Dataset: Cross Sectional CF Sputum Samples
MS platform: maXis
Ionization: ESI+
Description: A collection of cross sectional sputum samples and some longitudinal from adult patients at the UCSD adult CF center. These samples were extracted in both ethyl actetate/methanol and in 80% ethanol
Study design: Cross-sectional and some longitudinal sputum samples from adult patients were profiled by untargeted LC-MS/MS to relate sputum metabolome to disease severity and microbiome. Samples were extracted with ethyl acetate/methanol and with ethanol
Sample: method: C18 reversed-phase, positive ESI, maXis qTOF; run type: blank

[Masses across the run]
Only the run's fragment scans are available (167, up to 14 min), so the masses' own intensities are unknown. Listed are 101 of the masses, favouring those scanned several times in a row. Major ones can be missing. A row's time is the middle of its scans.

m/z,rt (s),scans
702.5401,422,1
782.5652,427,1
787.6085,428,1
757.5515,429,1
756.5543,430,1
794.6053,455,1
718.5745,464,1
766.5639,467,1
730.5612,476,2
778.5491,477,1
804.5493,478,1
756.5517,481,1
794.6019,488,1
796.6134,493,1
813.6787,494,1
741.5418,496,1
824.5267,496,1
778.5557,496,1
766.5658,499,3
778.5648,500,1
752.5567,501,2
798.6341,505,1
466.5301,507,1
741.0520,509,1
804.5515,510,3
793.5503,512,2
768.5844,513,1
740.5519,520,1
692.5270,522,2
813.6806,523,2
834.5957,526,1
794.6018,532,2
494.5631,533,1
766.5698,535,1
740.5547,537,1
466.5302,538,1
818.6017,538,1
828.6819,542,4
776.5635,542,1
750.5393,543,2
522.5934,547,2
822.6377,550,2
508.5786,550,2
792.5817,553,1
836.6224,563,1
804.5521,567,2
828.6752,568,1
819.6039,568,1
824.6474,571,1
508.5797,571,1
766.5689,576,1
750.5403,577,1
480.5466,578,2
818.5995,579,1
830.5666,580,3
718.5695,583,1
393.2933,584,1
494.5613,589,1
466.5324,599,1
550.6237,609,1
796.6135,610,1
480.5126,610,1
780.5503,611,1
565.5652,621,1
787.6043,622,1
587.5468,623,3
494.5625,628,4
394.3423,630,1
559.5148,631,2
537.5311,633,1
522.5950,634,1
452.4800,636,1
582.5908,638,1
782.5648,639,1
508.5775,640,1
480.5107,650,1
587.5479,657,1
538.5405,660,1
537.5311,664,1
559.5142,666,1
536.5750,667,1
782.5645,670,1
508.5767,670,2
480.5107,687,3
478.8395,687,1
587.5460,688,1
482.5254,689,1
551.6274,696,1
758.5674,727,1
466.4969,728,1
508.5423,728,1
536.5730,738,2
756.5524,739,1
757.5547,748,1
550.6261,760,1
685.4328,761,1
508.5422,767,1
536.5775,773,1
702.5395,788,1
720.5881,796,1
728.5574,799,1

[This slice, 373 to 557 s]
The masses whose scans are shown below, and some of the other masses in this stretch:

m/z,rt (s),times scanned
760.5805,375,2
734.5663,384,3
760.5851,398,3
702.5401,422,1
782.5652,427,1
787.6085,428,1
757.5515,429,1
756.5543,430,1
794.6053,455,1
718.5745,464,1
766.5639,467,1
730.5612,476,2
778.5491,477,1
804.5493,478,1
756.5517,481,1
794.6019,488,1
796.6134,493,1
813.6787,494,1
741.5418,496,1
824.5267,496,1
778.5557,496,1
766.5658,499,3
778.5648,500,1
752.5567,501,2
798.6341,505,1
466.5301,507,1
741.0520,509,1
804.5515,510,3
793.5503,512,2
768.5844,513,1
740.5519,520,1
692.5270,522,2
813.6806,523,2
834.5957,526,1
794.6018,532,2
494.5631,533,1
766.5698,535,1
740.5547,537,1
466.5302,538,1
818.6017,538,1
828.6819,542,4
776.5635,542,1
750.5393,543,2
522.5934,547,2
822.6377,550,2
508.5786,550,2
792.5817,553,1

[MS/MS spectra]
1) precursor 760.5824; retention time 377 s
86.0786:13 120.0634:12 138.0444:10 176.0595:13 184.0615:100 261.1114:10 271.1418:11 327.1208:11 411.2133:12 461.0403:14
Best ion formula, uncertain: C42H83NO8P+.
Peaks:
  271.1418: C13H21NO5+•

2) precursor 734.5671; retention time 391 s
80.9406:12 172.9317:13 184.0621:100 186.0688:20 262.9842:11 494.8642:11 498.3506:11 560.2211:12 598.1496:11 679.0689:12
Best ion formula, uncertain: C40H81NO8P+.

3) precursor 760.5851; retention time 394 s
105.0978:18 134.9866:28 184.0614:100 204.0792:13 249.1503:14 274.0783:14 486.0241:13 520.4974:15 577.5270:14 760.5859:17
Best ion formula, uncertain: C42H83NO8P+.

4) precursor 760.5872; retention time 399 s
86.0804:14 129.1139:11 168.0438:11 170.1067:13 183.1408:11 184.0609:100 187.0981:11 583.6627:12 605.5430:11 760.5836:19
A weak lead: PC 34:1, C42H82NO8P, [M+H]+. A better scan would help confirm this.
Peaks:
  187.0981: C12H13NO+•
  168.0438: C11H6NO+

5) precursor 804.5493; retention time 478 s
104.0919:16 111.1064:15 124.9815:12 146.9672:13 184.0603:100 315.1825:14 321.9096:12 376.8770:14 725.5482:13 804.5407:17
A weak lead: PC 36:4, C44H80NO8P, [M+Na]+. This ion alone may not settle the call.

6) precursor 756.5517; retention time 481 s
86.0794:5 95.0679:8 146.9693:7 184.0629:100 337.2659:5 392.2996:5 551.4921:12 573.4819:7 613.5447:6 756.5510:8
Best ion formula, uncertain: C42H79NO8P+. Much of the strong signal is not assigned to this ion.

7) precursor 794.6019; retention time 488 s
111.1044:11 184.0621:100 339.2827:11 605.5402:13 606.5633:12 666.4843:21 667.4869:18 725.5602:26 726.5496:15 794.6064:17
Best ion formula, uncertain: C46H85NO7P+. A better scan would help confirm this.

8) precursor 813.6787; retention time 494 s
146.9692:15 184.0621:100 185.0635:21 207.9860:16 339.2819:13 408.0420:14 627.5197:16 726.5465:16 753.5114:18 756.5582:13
Ion formula C47H94N2O6P+; adduct and structure open. A better scan would help confirm this.

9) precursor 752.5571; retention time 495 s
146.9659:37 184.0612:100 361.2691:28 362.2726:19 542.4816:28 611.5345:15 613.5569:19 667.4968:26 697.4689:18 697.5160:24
Likely the lipid PE O-38:5 (C43H78NO7P, [M+H]+).
Peaks:
  697.5160: C40H74O7P+ loss of C3H5N
  667.4968: C38H70NO6P+•
  613.5569: C41H73O3+

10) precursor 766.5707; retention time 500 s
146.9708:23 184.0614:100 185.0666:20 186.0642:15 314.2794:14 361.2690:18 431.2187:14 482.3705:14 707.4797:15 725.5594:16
Best ion formula, uncertain: C44H81NO7P+. A better scan would help confirm this.
Peaks:
  431.2187: C21H36O7P+
  146.9708: C3H2NO4P+•

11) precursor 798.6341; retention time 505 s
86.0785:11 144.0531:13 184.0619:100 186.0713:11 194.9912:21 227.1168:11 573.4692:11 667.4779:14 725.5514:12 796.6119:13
Best ion formula, uncertain: C46H89NO7P+. A better scan would help confirm this.

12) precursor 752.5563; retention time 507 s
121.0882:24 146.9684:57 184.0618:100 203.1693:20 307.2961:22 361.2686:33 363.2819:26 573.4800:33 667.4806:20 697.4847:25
Best ion formula, uncertain: C43H79NO7P+. A better scan would help confirm this.

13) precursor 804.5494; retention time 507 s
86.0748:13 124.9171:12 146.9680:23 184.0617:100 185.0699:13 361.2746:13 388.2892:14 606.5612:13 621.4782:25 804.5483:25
A weak lead: PC 38:6;O, C46H80NO9P, [M+H-H2O]+. A better scan would help confirm this.
Peaks:
  804.5483: C46H79NO8P+ precursor
  361.2746: C23H37O3+

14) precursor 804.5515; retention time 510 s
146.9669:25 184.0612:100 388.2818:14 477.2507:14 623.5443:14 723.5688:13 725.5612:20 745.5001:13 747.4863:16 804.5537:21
Best ion formula, uncertain: C46H79NO8P+. A better scan would help confirm this.

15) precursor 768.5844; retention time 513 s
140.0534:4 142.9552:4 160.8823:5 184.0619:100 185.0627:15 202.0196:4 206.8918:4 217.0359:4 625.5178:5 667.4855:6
Best ion formula, uncertain: C44H83NO7P+. A better scan would help confirm this.

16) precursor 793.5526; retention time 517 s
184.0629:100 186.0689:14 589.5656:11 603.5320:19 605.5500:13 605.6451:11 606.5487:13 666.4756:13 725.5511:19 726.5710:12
Best ion formula, uncertain: C44H83KO7P+. This ion alone may not settle the call.

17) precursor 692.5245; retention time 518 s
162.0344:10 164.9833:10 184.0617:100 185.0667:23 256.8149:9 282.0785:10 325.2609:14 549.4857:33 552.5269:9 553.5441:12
Best ion formula, uncertain: C37H75NO8P+. A better scan would help confirm this.

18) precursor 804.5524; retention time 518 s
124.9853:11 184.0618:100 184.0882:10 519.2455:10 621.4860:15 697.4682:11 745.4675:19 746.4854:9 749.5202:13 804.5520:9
Best ion formula, uncertain: C46H79NO8P+. A better scan would help confirm this.

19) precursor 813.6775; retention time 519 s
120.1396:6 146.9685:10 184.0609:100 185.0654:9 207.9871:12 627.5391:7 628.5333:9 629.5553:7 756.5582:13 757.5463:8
Best ion formula, uncertain: C47H94N2O6P+. A better scan would help confirm this.

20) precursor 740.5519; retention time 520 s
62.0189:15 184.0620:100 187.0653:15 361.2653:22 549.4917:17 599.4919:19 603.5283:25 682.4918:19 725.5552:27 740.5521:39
Best ion formula, uncertain: C42H79NO7P+. A better scan would help confirm this.

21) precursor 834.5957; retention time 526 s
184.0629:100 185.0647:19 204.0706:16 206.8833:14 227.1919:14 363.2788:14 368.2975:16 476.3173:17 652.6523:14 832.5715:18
Best ion formula, uncertain: C48H85NO8P+. A better scan would help confirm this.

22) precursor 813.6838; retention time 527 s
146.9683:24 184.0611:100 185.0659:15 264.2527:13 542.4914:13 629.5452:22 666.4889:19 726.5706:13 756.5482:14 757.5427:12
Best ion formula, uncertain: C47H94N2O6P+. A better scan would help confirm this.

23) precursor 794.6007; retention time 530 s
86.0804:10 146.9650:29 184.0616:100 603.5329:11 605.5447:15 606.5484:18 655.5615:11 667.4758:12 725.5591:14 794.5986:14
Best ion formula, uncertain: C46H85NO7P+. A better scan would help confirm this.
Peaks:
  794.5986: C46H85NO7P+ precursor
  606.5484: C38H72NO4+
  603.5329: C39H71O4+

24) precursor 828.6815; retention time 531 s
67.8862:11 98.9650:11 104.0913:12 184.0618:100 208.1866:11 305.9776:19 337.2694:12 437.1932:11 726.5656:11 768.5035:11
Best ion formula, uncertain: C48H95NO7P+. A better scan would help confirm this.

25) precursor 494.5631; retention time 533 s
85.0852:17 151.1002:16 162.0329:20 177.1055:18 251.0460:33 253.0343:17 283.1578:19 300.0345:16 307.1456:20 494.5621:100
Best ion formula, uncertain: C34H72N+. A better scan would help confirm this. Much of the strong signal is not assigned to this ion.

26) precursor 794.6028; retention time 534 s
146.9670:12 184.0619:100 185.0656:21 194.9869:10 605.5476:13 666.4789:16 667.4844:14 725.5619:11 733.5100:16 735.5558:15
Best ion formula, uncertain: C46H85NO7P+. A better scan would help confirm this.

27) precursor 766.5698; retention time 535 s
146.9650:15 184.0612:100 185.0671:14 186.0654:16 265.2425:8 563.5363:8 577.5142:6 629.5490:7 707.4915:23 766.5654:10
Best ion formula, uncertain: C44H81NO7P+. A better scan would help confirm this.
Peaks:
  766.5654: C44H81NO7P+ precursor
  629.5490: C41H73O4+
  563.5363: C37H71O3+

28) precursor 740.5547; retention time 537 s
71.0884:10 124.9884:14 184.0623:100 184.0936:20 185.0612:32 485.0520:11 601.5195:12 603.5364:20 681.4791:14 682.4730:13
Ion C40H80NNaO7P+, likely [M+Na]+ of C40H80NO7P; structure open. A better scan would help confirm this.
Peaks:
  681.4791: C37H71NaO7P+ loss of C3H9N
  603.5364: C39H71O4+
  184.0936: C7H15NNaO3+

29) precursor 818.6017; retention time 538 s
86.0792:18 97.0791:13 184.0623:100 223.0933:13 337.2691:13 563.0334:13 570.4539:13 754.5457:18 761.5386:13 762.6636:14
Best ion formula, uncertain: C48H85NO7P+. A better scan would help confirm this. Much of the strong signal is not assigned to this ion.

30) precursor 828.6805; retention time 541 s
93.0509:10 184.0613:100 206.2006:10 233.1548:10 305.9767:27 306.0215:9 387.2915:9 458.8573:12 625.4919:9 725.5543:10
A weak lead: PC O-40:2, C48H94NO7P, [M+H]+. A better scan would help confirm this.
Peaks:
  233.1548: C15H21O2+

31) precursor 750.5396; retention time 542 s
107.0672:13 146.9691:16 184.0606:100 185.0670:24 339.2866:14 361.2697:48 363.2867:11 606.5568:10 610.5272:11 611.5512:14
A weak lead: PE O-38:6, C43H76NO7P, [M+H]+.
Peaks:
  363.2867: C23H39O3+
  185.0670: C8H11NO4+•

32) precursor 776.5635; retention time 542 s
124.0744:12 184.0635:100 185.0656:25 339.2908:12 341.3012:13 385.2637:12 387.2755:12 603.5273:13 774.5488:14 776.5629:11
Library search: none. Formula: undetermined.

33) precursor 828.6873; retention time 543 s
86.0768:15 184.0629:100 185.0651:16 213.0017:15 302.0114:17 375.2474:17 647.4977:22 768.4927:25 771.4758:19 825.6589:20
Best ion formula, uncertain: C48H95NO7P+. A better scan would help confirm this. Much of the strong signal is not assigned to this ion.

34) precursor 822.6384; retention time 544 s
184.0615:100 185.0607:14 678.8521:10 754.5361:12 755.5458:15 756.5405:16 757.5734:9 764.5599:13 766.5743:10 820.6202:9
A weak lead: PC O-40:5, C48H88NO7P, [M+H]+. A better scan would help confirm this.
Peaks:
  766.5743: C44H81NO7P+ loss of C4H8
  764.5599: C44H79NO7P+ loss of C4H10
  185.0607: C12H9O2+

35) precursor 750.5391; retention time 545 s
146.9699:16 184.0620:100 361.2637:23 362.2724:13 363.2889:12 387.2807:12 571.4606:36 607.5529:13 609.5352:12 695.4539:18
Best ion formula, uncertain: C43H77NO7P+. A better scan would help confirm this.
Peaks:
  609.5352: C38H74O3P+
  363.2889: C23H39O3+

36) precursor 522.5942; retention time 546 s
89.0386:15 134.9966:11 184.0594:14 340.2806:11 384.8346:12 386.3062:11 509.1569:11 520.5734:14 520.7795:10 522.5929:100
Best ion formula, uncertain: C36H76N+. A better scan would help confirm this.

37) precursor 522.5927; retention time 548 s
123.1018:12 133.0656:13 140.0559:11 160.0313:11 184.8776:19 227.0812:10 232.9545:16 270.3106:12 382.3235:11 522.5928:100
Best ion formula, uncertain: C36H76N+. A better scan would help confirm this.

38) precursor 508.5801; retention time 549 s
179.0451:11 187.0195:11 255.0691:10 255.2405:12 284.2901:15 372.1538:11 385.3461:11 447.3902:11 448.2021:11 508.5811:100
Best ion formula, uncertain: C35H74N+. A better scan would help confirm this.

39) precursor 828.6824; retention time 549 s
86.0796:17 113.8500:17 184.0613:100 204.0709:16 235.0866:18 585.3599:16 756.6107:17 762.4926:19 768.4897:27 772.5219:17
Best ion formula, uncertain: C48H95NO7P+. A better scan would help confirm this.

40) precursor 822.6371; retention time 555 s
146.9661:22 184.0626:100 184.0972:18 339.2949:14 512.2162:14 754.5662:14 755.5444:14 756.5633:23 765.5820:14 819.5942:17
Ion formula C48H89NO7P+; adduct and structure open. A better scan would help confirm this. Much of the strong signal is not assigned to this ion.

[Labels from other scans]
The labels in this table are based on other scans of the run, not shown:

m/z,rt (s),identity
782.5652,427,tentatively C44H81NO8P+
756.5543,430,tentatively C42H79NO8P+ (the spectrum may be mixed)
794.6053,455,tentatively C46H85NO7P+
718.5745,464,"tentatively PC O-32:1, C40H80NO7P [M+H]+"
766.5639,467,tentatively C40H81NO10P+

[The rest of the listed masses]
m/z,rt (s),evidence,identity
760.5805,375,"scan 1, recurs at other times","tentatively C42H83NO8P+ (perhaps background, or a peak's tail)"
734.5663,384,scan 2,tentatively C40H81NO8P+
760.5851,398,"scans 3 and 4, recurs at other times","tentatively PC 34:1, C42H82NO8P [M+H]+ (perhaps background, or a peak's tail)"
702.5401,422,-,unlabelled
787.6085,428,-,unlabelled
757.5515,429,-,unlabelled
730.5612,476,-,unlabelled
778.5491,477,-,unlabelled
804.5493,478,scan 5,"tentatively PC 36:4, C44H80NO8P [M+Na]+"
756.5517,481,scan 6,tentatively C42H79NO8P+ (the spectrum may be mixed)
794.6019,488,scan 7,tentatively C46H85NO7P+
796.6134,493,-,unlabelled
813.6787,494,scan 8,probably C47H94N2O6P+
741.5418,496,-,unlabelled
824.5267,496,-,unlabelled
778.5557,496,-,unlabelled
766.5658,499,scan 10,tentatively C44H81NO7P+
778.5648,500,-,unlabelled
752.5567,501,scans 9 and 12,"likely PE O-38:5, C43H78NO7P [M+H]+"
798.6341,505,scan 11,tentatively C46H89NO7P+
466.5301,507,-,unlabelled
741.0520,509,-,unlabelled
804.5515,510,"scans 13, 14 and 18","tentatively PC 38:6;O, C46H80NO9P [M+H-H2O]+"
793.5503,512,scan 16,tentatively C44H83KO7P+
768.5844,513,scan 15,tentatively C44H83NO7P+
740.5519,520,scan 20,tentatively C42H79NO7P+
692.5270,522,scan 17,tentatively C37H75NO8P+
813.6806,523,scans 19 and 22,tentatively C47H94N2O6P+
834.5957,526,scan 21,tentatively C48H85NO8P+
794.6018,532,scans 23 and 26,tentatively C46H85NO7P+
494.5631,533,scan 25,tentatively C34H72N+ (the spectrum may be mixed)
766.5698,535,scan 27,tentatively C44H81NO7P+
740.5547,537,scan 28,probably C40H80NO7P [M+Na]+
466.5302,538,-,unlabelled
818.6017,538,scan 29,tentatively C48H85NO7P+ (the spectrum may be mixed)
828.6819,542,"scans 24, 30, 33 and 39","tentatively PC O-40:2, C48H94NO7P [M+H]+"
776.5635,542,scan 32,unlabelled
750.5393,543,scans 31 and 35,"tentatively PE O-38:6, C43H76NO7P [M+H]+"
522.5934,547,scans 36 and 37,tentatively C36H76N+
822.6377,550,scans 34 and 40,"tentatively PC O-40:5, C48H88NO7P [M+H]+"
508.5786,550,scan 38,tentatively C35H74N+
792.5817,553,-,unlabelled